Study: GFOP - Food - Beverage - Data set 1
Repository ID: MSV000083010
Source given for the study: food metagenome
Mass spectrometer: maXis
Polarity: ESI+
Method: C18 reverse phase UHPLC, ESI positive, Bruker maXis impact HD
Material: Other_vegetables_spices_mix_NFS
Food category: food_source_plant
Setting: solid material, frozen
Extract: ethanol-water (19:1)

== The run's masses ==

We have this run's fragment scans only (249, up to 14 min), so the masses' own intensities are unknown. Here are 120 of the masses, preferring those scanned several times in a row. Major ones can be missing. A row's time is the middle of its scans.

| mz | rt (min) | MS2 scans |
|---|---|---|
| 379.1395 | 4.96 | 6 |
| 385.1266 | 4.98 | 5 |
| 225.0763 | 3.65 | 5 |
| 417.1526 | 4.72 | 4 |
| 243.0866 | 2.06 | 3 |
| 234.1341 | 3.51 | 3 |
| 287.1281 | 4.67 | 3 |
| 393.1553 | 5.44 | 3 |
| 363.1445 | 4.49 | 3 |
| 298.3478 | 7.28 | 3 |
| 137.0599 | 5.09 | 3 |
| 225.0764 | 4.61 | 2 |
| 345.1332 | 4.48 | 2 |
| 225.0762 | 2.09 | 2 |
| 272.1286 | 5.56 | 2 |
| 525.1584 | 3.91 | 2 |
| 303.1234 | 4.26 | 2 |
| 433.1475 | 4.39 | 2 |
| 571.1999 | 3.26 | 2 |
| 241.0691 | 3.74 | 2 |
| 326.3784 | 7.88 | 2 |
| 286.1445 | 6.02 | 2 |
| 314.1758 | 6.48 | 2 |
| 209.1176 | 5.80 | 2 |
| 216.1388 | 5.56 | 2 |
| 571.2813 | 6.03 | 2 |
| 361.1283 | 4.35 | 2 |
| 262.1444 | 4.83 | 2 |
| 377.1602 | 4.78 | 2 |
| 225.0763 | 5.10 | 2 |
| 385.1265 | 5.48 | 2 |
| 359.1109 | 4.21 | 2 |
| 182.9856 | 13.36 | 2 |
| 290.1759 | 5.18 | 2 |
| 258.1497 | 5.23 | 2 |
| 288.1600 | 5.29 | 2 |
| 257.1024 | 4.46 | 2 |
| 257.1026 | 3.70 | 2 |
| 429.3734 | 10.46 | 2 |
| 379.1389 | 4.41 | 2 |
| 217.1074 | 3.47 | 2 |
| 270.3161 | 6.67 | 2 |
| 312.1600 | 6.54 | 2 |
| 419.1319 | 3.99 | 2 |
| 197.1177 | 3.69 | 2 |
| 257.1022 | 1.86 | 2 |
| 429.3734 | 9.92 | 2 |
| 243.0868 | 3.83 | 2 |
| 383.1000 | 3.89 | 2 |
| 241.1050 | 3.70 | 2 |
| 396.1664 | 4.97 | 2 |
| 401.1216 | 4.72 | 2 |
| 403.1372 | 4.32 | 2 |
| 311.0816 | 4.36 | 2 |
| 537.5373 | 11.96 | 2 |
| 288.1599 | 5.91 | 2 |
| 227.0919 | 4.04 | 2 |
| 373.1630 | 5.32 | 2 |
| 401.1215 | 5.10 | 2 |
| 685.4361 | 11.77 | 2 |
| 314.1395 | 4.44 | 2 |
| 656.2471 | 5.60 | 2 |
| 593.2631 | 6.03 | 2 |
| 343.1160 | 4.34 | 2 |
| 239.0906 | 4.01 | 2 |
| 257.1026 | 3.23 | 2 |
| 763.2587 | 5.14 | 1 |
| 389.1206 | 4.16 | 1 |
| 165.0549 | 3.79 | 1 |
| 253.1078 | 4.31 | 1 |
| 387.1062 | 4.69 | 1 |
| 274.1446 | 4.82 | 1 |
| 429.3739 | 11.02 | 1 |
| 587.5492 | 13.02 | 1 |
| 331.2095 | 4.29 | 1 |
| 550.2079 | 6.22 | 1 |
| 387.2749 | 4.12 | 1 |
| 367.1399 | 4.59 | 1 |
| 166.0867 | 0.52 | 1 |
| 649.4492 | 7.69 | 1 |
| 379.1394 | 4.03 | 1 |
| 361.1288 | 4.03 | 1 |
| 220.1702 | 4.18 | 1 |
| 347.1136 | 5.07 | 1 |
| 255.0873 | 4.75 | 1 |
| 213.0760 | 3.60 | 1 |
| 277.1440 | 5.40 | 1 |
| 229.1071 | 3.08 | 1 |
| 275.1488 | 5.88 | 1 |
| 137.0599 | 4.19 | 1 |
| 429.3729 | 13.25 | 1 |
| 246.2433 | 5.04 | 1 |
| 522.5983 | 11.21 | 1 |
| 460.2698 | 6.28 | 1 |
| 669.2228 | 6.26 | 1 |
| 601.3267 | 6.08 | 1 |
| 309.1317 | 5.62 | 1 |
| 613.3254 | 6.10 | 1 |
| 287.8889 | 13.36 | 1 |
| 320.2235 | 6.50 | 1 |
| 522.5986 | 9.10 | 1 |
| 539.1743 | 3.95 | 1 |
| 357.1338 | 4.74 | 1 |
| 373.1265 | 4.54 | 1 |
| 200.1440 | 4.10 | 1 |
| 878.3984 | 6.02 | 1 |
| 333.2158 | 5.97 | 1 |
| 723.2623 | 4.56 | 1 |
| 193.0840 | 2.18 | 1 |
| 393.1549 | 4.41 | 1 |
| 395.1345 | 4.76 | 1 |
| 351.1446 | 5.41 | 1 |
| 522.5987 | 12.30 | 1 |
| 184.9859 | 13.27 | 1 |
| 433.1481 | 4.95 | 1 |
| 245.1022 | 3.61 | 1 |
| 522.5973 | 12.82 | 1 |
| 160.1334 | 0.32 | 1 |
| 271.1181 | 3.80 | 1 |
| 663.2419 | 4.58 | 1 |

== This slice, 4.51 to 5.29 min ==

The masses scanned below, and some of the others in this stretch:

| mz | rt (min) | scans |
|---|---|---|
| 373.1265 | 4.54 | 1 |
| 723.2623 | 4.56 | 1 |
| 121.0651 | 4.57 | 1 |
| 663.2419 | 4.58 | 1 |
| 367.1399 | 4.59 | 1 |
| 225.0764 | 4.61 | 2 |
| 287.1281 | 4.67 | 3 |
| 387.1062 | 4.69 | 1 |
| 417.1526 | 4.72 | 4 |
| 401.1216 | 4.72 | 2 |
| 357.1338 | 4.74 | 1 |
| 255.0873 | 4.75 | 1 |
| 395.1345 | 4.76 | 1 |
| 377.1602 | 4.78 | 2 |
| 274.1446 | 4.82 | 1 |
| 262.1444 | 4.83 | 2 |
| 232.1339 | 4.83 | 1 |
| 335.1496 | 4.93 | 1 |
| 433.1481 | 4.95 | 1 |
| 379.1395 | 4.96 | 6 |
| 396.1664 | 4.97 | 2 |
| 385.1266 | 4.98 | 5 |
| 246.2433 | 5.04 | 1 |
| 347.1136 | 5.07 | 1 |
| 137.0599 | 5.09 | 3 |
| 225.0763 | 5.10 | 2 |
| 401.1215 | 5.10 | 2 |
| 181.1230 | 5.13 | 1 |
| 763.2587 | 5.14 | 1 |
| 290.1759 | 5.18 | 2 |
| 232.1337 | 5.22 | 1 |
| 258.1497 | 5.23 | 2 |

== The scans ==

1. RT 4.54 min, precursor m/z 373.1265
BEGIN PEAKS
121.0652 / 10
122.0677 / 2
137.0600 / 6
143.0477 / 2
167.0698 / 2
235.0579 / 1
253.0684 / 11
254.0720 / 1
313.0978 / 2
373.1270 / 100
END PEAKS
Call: Best ion formula, uncertain: C18H22NaO7+.
Assigned peaks:
- 121.0652: C8H9O+
- 143.0477: C8H8NaO+
- 167.0698: C9H11O3+
- 235.0579: C10H12NaO5+
- 253.0684: C10H14NaO6+
- 373.1270: C18H22NaO7+ precursor

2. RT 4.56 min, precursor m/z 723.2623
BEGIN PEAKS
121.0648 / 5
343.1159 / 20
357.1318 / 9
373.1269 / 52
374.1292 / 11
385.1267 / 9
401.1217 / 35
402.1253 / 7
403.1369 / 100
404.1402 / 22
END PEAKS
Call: Best ion formula, uncertain: C33H43N2O16+. Another ion of the same compound would help confirm this.

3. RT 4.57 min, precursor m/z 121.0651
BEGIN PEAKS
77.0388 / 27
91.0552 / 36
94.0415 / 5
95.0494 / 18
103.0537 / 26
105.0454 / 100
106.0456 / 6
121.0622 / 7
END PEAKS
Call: Ion formula C8H9O+; adduct and structure open. A better scan would help confirm this.
Assigned peaks:
- 77.0388: C6H5+ loss of C2H4O
- 91.0552: C7H7+ loss of CH2O
- 95.0494: C6H7O+ loss of C2H2
- 103.0537: C8H7+ loss of H2O

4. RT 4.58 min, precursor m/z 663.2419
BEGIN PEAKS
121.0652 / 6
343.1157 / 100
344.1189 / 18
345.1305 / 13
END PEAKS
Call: Best ion formula, uncertain: C34H40NaO12+.
Assigned peaks:
- 121.0652: C8H9O+
- 343.1157: C17H20NaO6+
- 345.1305: C17H22NaO6+

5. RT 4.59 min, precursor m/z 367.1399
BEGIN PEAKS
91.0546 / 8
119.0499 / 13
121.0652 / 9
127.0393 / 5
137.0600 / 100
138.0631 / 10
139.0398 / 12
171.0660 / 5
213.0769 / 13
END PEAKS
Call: Ion formula C18H23O8+; adduct and structure open. Class: Phenols.
Assigned peaks:
- 91.0546: C7H7+
- 119.0499: C8H7O+
- 121.0652: C8H9O+
- 127.0393: C6H7O3+
- 139.0398: C7H7O3+
- 171.0660: C8H11O4+
- 213.0769: C10H13O5+

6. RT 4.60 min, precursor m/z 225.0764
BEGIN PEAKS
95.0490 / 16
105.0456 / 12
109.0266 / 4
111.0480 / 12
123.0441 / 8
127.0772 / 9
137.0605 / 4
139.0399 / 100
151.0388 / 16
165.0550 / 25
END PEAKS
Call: Ion formula C11H13O5+; adduct and structure open.
Assigned peaks:
- 95.0490: C6H7O+
- 123.0441: C7H7O2+
- 139.0399: C7H7O3+ loss of C4H6O2
- 151.0388: C8H7O3+ loss of C3H6O2
- 165.0550: C9H9O3+ loss of C2H4O2
Structure candidates for C11H14O6 [M+H-H2O]+, most likely first:
- Elenolic acid, COC(=O)C1=COC(C)C(C=O)C1CC(=O)O, p=0.26
- COC(=O)C1=COC(O)C2C(C)OC(=O)CC12, p=0.03
- none of these, p=0.71

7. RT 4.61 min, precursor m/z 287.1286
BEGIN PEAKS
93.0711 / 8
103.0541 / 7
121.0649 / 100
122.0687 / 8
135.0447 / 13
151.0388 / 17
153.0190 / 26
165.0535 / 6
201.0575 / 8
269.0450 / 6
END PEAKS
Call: Likely formula C17H18O4 ([M+H]+, ion C17H19O4+).
Assigned peaks:
- 103.0541: C8H7+
- 121.0649: C8H9O+
- 135.0447: C8H7O2+
- 151.0388: C8H7O3+
- 153.0190: C7H5O4+

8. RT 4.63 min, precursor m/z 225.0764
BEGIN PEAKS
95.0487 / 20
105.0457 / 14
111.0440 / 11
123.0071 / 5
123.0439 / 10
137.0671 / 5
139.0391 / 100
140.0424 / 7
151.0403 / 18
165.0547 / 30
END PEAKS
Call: Ion formula C11H13O5+; adduct and structure open.
Assigned peaks:
- 95.0487: C6H7O+
- 111.0440: C6H7O2+
- 123.0439: C7H7O2+
- 139.0391: C7H7O3+ loss of C4H6O2
- 165.0547: C9H9O3+ loss of C2H4O2
Structure candidates for C11H14O6 [M+H-H2O]+, most likely first:
- Elenolic acid, COC(=O)C1=COC(C)C(C=O)C1CC(=O)O, p=0.26
- COC(=O)C1=COC(O)C2C(C)OC(=O)CC12, p=0.03
- none of these, p=0.71

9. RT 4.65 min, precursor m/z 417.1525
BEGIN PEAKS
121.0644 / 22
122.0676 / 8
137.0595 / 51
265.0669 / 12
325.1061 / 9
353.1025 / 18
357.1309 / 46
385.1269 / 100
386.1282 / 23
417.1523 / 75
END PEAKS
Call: Likely formula C20H26O8 ([M+Na]+, ion C20H26NaO8+).
Assigned peaks:
- 121.0644: C8H9O+
- 325.1061: C17H18NaO5+ loss of C3H8O3
- 357.1309: C18H22NaO6+ loss of C2H4O2
- 385.1269: C19H22NaO7+ loss of CH4O
- 417.1523: C20H26NaO8+ precursor

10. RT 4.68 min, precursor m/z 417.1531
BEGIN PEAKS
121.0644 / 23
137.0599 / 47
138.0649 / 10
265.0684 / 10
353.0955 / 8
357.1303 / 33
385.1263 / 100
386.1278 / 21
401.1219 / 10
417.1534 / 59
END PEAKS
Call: Likely formula C20H26O8 ([M+Na]+, ion C20H26NaO8+).
Assigned peaks:
- 121.0644: C8H9O+
- 265.0684: C11H14NaO6+
- 357.1303: C18H22NaO6+ loss of C2H4O2
- 385.1263: C19H22NaO7+ loss of CH4O
- 401.1219: C19H22NaO8+ loss of CH4
- 417.1534: C20H26NaO8+ precursor

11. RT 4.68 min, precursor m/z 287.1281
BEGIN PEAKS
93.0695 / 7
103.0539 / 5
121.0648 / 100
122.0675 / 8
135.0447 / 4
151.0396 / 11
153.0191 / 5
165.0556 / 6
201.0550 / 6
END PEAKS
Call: Likely formula C17H18O4 ([M+H]+, ion C17H19O4+).
Assigned peaks:
- 93.0695: C7H9+
- 103.0539: C8H7+
- 121.0648: C8H9O+
- 135.0447: C8H7O2+
- 151.0396: C8H7O3+
- 153.0191: C7H5O4+
- 165.0556: C9H9O3+
- 201.0550: C12H9O3+ loss of C5H10O

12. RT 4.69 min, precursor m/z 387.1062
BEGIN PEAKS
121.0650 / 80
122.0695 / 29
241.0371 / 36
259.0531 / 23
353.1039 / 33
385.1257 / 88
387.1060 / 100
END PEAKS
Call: Best ion formula, uncertain: C18H20NaO8+. Another ion of the same compound would help confirm this.

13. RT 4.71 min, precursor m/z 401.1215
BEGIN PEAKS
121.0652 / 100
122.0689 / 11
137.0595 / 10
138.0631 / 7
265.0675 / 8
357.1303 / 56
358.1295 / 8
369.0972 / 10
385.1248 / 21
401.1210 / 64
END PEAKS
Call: Likely formula C19H22O8 ([M+Na]+, ion C19H22NaO8+).
Assigned peaks:
- 121.0652: C8H9O+
- 357.1303: C18H22NaO6+ loss of CO2
- 401.1210: C19H22NaO8+ precursor
Structure candidates for C19H22O8 [M+Na]+, most likely first:
- Oleuropein aglycone, CC=C1C(O)OC=C(C(=O)OC)C1CC(=O)OCCc1ccc(O)c(O)c1, p=0.26
- COC(=O)C1=COC(O)C2C(OCCc3ccc(O)cc3)COC(=O)CC12, p=0.04
- 2-(3,4-Dihydroxyphenylethyl)-6-epi-elenaiate, COC(=O)C1=COC(C)C(C=O)C1CC(=O)OCCc1ccc(O)c(O)c1, p=0.04
- COC(=O)C1=COC2COC(O)C2C1CC(=O)OCCc1ccc(O)cc1, p=0.03
- none of these, p=0.63

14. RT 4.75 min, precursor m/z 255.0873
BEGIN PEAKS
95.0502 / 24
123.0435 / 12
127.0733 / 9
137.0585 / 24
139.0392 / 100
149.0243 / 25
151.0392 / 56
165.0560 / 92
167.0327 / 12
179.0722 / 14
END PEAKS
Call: Best ion formula, uncertain: C12H15O6+.
Assigned peaks:
- 95.0502: C6H7O+
- 123.0435: C7H7O2+
- 139.0392: C7H7O3+
- 149.0243: C8H5O3+
- 151.0392: C8H7O3+

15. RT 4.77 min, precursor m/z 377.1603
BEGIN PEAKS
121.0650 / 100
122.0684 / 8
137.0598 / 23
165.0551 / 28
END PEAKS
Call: Likely formula C20H24O7 ([M+H]+, ion C20H25O7+).
Assigned peaks:
- 121.0650: C8H9O+
- 165.0551: C9H9O3+
Structure candidates for C20H24O7 [M+H]+, most likely first:
- CC=C1C(OC)OC=C(C(=O)OC)C1CC(=O)OCCc1ccc(O)cc1, p=0.15
- none of these, p=0.85

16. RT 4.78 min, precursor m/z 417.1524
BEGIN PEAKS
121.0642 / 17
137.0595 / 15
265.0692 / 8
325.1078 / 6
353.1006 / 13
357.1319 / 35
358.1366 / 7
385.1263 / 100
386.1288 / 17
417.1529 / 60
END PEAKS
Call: Likely formula C20H26O8 ([M+Na]+, ion C20H26NaO8+).
Assigned peaks:
- 121.0642: C8H9O+
- 265.0692: C11H14NaO6+
- 325.1078: C19H17O5+
- 357.1319: C18H22NaO6+ loss of C2H4O2
- 385.1263: C19H22NaO7+ loss of CH4O
- 417.1529: C20H26NaO8+ precursor

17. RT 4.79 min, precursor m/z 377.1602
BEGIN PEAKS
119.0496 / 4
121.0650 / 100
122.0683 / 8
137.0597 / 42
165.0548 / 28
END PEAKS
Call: Likely formula C20H24O7 ([M+H]+, ion C20H25O7+).
Assigned peaks:
- 119.0496: C8H7O+
- 121.0650: C8H9O+
- 165.0548: C9H9O3+
Structure candidates for C20H24O7 [M+H]+, most likely first:
- CC=C1C(OC)OC=C(C(=O)OC)C1CC(=O)OCCc1ccc(O)cc1, p=0.15
- none of these, p=0.85

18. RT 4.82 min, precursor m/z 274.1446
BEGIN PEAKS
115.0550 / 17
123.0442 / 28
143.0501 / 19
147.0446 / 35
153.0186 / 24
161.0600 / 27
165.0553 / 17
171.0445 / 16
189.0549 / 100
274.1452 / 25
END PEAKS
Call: [M+H]+ of C16H19NO3; best candidate, uncertain: O=C(C=CC=Cc1ccc(O)c(O)c1)N1CCCCC1.
Assigned peaks:
- 115.0550: C9H7+
- 123.0442: C7H7O2+
- 143.0501: C10H7O+
- 147.0446: C9H7O2+
- 161.0600: C10H9O2+
- 165.0553: C9H9O3+
- 171.0445: C11H7O2+
- 189.0549: C11H9O3+ loss of C5H11N
- 274.1452: C16H20NO3+ precursor
Structure candidates for C16H19NO3 [M+H]+, most likely first:
- O=C(C=CC=Cc1ccc(O)c(O)c1)N1CCCCC1, p=0.64
- O=C(C=CC=Cc1cccc(O)c1O)N1CCCCC1 (in silico), p=0.03
- none of these, p=0.33

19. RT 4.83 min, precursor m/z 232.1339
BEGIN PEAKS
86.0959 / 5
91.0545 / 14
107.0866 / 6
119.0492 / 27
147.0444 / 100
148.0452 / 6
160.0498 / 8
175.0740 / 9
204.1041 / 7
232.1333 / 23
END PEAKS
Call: Ion formula C14H18NO2+; adduct and structure open. A better scan would help confirm this.
Assigned peaks:
- 86.0959: C5H12N+
- 91.0545: C7H7+
- 107.0866: C8H11+
- 119.0492: C8H7O+
- 147.0444: C9H7O2+ loss of C5H11N
- 232.1333: C14H18NO2+ precursor

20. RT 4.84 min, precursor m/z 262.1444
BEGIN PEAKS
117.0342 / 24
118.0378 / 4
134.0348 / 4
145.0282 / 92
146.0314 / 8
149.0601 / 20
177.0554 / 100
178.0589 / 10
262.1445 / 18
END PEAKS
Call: Ion formula C15H20NO3+; adduct and structure open.
Assigned peaks:
- 117.0342: C8H5O+
- 145.0282: C9H5O2+
- 149.0601: C9H9O2+
- 177.0554: C10H9O3+ loss of C5H11N
- 262.1445: C15H20NO3+ precursor

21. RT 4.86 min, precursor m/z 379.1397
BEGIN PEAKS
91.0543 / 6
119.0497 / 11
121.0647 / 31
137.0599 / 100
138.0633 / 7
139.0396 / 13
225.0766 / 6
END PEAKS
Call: Likely formula C19H22O8 ([M+H]+, ion C19H23O8+). Class: Phenols.
Assigned peaks:
- 91.0543: C7H7+
- 119.0497: C8H7O+
- 121.0647: C8H9O+
- 139.0396: C7H7O3+
- 225.0766: C11H13O5+

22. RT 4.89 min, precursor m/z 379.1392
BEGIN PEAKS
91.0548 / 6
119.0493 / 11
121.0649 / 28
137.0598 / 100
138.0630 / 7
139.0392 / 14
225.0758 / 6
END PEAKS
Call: Likely formula C19H22O8 ([M+H]+, ion C19H23O8+).
Assigned peaks:
- 91.0548: C7H7+
- 119.0493: C8H7O+
- 121.0649: C8H9O+
- 139.0392: C7H7O3+
- 225.0758: C11H13O5+

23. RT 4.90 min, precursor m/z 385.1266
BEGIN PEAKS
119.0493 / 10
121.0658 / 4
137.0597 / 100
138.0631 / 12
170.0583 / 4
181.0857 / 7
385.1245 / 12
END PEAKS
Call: Best ion formula, uncertain: C19H22NaO7+.
Assigned peaks:
- 119.0493: C8H7O+
- 121.0658: C8H9O+
- 181.0857: C10H13O3+
- 385.1245: C19H22NaO7+ precursor
Structure candidates for C19H22O7 [M+Na]+, most likely first:
- COc1cc(CCC(=O)OCCc2ccc(O)c(O)c2)cc(OC)c1O, p=0.14
- CC=C1C(O)OC=C(C(C)=O)C1CC(=O)OCCc1ccc(O)c(O)c1, p=0.10
- none of these, p=0.76

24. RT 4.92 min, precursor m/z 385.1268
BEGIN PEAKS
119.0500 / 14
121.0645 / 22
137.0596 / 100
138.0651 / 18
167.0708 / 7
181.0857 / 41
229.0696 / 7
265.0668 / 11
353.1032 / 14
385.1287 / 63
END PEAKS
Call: Low-mass fragments fit 167.0708 C9H11O3+, 121.0645 C8H9O+.

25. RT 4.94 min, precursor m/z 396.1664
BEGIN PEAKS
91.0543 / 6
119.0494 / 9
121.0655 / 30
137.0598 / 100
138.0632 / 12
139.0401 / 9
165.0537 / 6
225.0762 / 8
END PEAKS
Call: Comes out with scan 21, and together they fit one molecule, C19H22O8, as [M+H]+ there and [M+NH4]+ here. The ion is then C19H26NO8+.
Assigned peaks:
- 91.0543: C7H7+
- 119.0494: C8H7O+
- 121.0655: C8H9O+
- 139.0401: C7H7O3+
- 225.0762: C11H13O5+
Structure candidates for C19H22O8 [M+NH4]+, most likely first:
- Oleuropein aglycone, CC=C1C(O)OC=C(C(=O)OC)C1CC(=O)OCCc1ccc(O)c(O)c1, p=0.29
- 2-(3,4-Dihydroxyphenylethyl)-6-epi-elenaiate, COC(=O)C1=COC(C)C(C=O)C1CC(=O)OCCc1ccc(O)c(O)c1, p=0.20
- COC(=O)CC1C(C(=O)OCCc2ccc(O)c(O)c2)=COC(C)C1C=O, p=0.03
- oleuropein (aldehyde form), CC(=O)OC1=COC(C)C(C=O)C1CC(=O)OCCc1ccc(O)c(O)c1, p=0.03
- none of these, p=0.45

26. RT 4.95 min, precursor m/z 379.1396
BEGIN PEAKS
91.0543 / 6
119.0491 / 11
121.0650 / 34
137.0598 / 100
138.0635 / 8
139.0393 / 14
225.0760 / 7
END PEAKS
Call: Likely formula C19H22O8 ([M+H]+, ion C19H23O8+).
Assigned peaks:
- 91.0543: C7H7+
- 119.0491: C8H7O+
- 121.0650: C8H9O+
- 139.0393: C7H7O3+
- 225.0760: C11H13O5+

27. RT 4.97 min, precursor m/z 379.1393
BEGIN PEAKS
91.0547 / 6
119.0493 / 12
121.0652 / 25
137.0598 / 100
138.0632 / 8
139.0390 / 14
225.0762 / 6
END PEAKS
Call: Likely formula C19H22O8 ([M+H]+, ion C19H23O8+). Class: Phenols.
Assigned peaks:
- 91.0547: C7H7+
- 119.0493: C8H7O+
- 121.0652: C8H9O+
- 139.0390: C7H7O3+
- 225.0762: C11H13O5+

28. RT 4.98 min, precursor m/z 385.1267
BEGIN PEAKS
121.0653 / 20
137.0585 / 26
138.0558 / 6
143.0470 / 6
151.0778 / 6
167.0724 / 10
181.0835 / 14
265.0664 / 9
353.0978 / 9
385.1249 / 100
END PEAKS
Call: Best ion formula, uncertain: C19H22NaO7+. A better scan would help confirm this.

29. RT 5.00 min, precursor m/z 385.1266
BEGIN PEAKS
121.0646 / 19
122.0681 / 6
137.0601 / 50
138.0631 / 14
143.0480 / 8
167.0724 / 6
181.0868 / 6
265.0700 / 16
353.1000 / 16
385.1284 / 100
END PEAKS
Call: Likely formula C19H22O7 ([M+Na]+, ion C19H22NaO7+).
Assigned peaks:
- 121.0646: C8H9O+
- 181.0868: C10H13O3+
- 353.1000: C18H18NaO6+ loss of CH4O
- 385.1284: C19H22NaO7+ precursor
Structure candidates for C19H22O7 [M+Na]+, most likely first:
- Ligstroside-aglycone, CC=C1C(O)OC=C(C(=O)OC)C1CC(=O)OCCc1ccc(O)cc1, p=0.15
- COC(=O)C1=COC(C)C(C=O)C1CC(=O)OCCc1ccc(O)cc1, p=0.04
- none of these, p=0.81

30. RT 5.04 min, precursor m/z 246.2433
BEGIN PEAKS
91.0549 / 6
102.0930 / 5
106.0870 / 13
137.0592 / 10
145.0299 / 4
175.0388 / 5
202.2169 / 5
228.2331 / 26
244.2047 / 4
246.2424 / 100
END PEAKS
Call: Likely formula C14H31NO2 ([M+H]+, ion C14H32NO2+).

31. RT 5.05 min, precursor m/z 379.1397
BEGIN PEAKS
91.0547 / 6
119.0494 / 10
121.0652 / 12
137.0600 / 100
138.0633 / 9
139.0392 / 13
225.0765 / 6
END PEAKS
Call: Likely formula C19H22O8 ([M+H]+, ion C19H23O8+). Class: Phenols.
Assigned peaks:
- 91.0547: C7H7+
- 119.0494: C8H7O+
- 121.0652: C8H9O+
- 139.0392: C7H7O3+
- 225.0765: C11H13O5+

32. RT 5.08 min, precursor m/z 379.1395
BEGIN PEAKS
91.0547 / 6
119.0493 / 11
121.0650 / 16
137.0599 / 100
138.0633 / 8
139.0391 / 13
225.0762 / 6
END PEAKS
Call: Likely formula C19H22O8 ([M+H]+, ion C19H23O8+). Class: Phenols.
Assigned peaks:
- 91.0547: C7H7+
- 119.0493: C8H7O+
- 121.0650: C8H9O+
- 139.0391: C7H7O3+
- 225.0762: C11H13O5+

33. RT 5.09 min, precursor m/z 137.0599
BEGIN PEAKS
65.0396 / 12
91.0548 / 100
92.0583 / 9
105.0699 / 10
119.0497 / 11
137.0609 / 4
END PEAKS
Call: Likely formula C8H8O2 ([M+H]+, ion C8H9O2+).
Assigned peaks:
- 65.0396: C5H5+ loss of C3H4O2
- 91.0548: C7H7+ loss of CH2O2
- 119.0497: C8H7O+ loss of H2O
Structure candidates for C8H8O2 [M+H]+, most likely first:
- 3a,4-dihydro-3H-2-benzofuran-1-one, O=C1OCC2CC=CC=C12, p=0.11
- 7,7a-dihydro-4H-1-benzofuran-2-one, O=C1C=C2CC=CCC2O1, p=0.09
- none of these, p=0.80

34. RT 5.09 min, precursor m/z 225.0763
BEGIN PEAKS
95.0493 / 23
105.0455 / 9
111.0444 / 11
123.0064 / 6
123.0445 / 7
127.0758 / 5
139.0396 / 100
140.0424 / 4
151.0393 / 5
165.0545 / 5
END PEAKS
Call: Ion formula C11H13O5+; adduct and structure open.
Assigned peaks:
- 95.0493: C6H7O+
- 111.0444: C6H7O2+
- 123.0445: C7H7O2+
- 127.0758: C7H11O2+ loss of C4H2O3
- 139.0396: C7H7O3+ loss of C4H6O2
- 151.0393: C8H7O3+ loss of C3H6O2
- 165.0545: C9H9O3+ loss of C2H4O2
Structure candidates for C11H14O6 [M+H-H2O]+, most likely first:
- Elenolic acid, COC(=O)C1=COC(C)C(C=O)C1CC(=O)O, p=0.26
- COC(=O)C1=COC(O)C2C(C)OC(=O)CC12, p=0.03
- none of these, p=0.71

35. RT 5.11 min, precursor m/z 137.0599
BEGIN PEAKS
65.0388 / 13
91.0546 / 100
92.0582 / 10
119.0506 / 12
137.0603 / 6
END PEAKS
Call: Likely formula C8H8O2 ([M+H]+, ion C8H9O2+).
Assigned peaks:
- 65.0388: C5H5+ loss of C3H4O2
- 91.0546: C7H7+ loss of CH2O2
Structure candidates for C8H8O2 [M+H]+, most likely first:
- 3,4-Dihydroxystyrene, C=Cc1ccc(O)c(O)c1, p=0.04
- 2-hydroxy-3-methylcyclohepta-2,4,6-trien-1-one, Cc1ccccc(=O)c1O, p=0.04
- 2'-Hydroxyacetophenone, CC(=O)c1ccccc1O, p=0.03
- Phenylacetic acid, O=C(O)Cc1ccccc1, p=0.03
- none of these, p=0.86

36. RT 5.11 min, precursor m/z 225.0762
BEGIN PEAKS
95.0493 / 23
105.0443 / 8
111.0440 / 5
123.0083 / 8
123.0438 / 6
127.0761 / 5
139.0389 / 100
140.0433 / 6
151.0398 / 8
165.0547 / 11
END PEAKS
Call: Ion formula C11H13O5+; adduct and structure open.
Assigned peaks:
- 95.0493: C6H7O+
- 111.0440: C6H7O2+
- 123.0438: C7H7O2+
- 127.0761: C7H11O2+ loss of C4H2O3
- 139.0389: C7H7O3+ loss of C4H6O2
- 151.0398: C8H7O3+ loss of C3H6O2
- 165.0547: C9H9O3+ loss of C2H4O2
Structure candidates for C11H14O6 [M+H-H2O]+, most likely first:
- Elenolic acid, COC(=O)C1=COC(C)C(C=O)C1CC(=O)O, p=0.26
- COC(=O)C1=COC(O)C2C(C)OC(=O)CC12, p=0.03
- none of these, p=0.71

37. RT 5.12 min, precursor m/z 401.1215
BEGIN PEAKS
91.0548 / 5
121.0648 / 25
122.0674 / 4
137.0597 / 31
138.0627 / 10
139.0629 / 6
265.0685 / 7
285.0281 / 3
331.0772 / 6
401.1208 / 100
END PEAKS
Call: Likely formula C19H22O8 ([M+Na]+, ion C19H22NaO8+).
Assigned peaks:
- 91.0548: C7H7+
- 121.0648: C8H9O+
- 265.0685: C11H14NaO6+
- 401.1208: C19H22NaO8+ precursor
Structure candidates for C19H22O8 [M+Na]+, most likely first:
- Oleuropein aglycone, CC=C1C(O)OC=C(C(=O)OC)C1CC(=O)OCCc1ccc(O)c(O)c1, p=0.20
- 2-(3,4-Dihydroxyphenylethyl)-6-epi-elenaiate, COC(=O)C1=COC(C)C(C=O)C1CC(=O)OCCc1ccc(O)c(O)c1, p=0.13
- CC=C(C=O)C(CC(=O)OCCc1ccc(O)c(O)c1)C(C=O)C(=O)OC, p=0.07
- none of these, p=0.60

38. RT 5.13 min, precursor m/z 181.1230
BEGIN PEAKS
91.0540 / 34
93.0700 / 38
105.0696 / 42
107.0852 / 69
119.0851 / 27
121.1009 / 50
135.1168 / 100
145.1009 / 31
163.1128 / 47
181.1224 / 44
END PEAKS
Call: [M+H]+ of C11H16O2, probably Dihydroactinidiolide, CC1(C)CCCC2(C)OC(=O)C=C12.
Assigned peaks:
- 91.0540: C7H7+ loss of C4H10O2
- 93.0700: C7H9+ loss of C4H8O2
- 105.0696: C8H9+ loss of C3H8O2
- 107.0852: C8H11+ loss of C3H6O2
- 119.0851: C9H11+ loss of C2H6O2
- 121.1009: C9H13+ loss of C2H4O2
- 135.1168: C10H15+ loss of CH2O2
- 145.1009: C11H13+ loss of 2 H2O
- 163.1128: C11H15O+ loss of H2O
- 181.1224: C11H17O2+ precursor
Structure candidates for C11H16O2 [M+H]+, most likely first:
- Dihydroactinidiolide, CC1(C)CCCC2(C)OC(=O)C=C12, p=0.81
- none of these, p=0.19

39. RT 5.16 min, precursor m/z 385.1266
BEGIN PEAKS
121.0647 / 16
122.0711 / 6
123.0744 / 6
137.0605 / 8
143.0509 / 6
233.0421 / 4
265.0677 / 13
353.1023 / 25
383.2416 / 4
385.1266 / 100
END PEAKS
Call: Best ion formula, uncertain: C19H22NaO7+.
Assigned peaks:
- 121.0647: C8H9O+
- 233.0421: C10H10NaO5+
- 265.0677: C11H14NaO6+
- 385.1266: C19H22NaO7+ precursor

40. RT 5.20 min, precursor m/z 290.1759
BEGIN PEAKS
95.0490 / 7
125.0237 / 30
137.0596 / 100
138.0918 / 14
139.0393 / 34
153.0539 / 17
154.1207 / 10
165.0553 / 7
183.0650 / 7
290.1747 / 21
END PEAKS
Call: Ion formula C17H24NO3+; adduct and structure open.
Assigned peaks:
- 95.0490: C6H7O+
- 125.0237: C6H5O3+
- 138.0918: C8H12NO+
- 139.0393: C7H7O3+
- 153.0539: C8H9O3+
- 165.0553: C9H9O3+
- 290.1747: C17H24NO3+ precursor

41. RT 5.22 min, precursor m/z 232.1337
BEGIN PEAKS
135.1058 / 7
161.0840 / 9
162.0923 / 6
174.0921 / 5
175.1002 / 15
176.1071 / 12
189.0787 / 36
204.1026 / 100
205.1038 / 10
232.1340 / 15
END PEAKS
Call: Likely formula C14H17NO2 ([M+H]+, ion C14H18NO2+).
Assigned peaks:
- 162.0923: C10H12NO+ loss of C4H6O
- 174.0921: C11H12NO+ loss of C3H6O
- 175.1002: C11H13NO+•
- 176.1071: C11H14NO+ loss of C3H4O
- 189.0787: C11H11NO2+•
- 204.1026: C12H14NO2+ loss of C2H4
- 232.1340: C14H18NO2+ precursor
Structure candidates for C14H17NO2 [M+H]+, most likely first:
- 6-ethoxy-2,2,4-trimethylquinolin-8-one, CCOC1=CC(=O)C2=NC(C)(C)C=C(C)C2=C1, p=0.17
- none of these, p=0.83

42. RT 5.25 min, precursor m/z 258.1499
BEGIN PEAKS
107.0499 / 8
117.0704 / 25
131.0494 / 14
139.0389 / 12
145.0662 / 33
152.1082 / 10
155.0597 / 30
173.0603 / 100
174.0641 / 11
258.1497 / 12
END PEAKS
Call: Best ion formula, uncertain: C16H20NO2+. A better scan would help confirm this.
Assigned peaks:
- 107.0499: C7H7O+
- 117.0704: C9H9+
- 131.0494: C9H7O+
- 173.0603: C11H9O2+ loss of C5H11N
- 258.1497: C16H20NO2+ precursor

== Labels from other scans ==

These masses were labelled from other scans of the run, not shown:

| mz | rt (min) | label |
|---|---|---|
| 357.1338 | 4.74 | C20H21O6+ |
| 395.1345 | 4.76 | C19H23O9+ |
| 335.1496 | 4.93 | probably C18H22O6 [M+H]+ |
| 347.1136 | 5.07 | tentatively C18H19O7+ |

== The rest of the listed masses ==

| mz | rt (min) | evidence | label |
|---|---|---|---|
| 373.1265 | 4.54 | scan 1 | tentatively C18H22NaO7+ |
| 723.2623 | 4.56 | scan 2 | tentatively C33H43N2O16+ |
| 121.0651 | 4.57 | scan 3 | probably C8H9O+ |
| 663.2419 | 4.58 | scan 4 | tentatively C34H40NaO12+ |
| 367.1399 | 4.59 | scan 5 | C18H23O8+ |
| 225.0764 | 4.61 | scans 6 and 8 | C11H13O5+ |
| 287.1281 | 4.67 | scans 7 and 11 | probably C17H18O4 [M+H]+ |
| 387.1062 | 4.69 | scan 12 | tentatively C18H20NaO8+ |
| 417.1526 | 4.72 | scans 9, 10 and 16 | probably C20H26O8 [M+Na]+ |
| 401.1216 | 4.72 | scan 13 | probably C19H22O8 [M+Na]+ |
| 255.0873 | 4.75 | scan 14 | tentatively C12H15O6+ |
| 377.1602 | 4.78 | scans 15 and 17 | probably C20H24O7 [M+H]+ |
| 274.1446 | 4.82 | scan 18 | tentatively O=C(C=CC=Cc1ccc(O)c(O)c1)N1CCCCC1, C16H19NO3 [M+H]+ |
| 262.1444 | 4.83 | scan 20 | C15H20NO3+ |
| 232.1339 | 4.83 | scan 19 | probably C14H18NO2+ |
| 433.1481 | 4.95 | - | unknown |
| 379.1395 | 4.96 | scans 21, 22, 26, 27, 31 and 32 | probably C19H22O8 [M+H]+ |
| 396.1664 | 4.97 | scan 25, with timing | probably [M+NH4]+ of the molecule that gives 379.1395 (C19H22O8) |
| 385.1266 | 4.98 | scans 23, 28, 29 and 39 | probably C19H22O7 [M+Na]+ |
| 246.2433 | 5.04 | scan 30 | probably C14H31NO2 [M+H]+ |
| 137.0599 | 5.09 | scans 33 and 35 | probably C8H8O2 [M+H]+ |
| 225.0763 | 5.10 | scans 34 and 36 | C11H13O5+ |
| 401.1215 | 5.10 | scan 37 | probably C19H22O8 [M+Na]+ |
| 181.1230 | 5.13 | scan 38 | likely Dihydroactinidiolide, C11H16O2 [M+H]+ |
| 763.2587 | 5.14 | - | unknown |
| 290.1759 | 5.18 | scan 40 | C17H24NO3+ |
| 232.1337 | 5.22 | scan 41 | probably C14H17NO2 [M+H]+ |
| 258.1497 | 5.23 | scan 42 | tentatively C16H20NO2+ |

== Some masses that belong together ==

- At 4.96 min, 2 masses probably come from one molecule, C19H22O8: 379.1395 [M+H]+ and 396.1664 [M+NH4]+.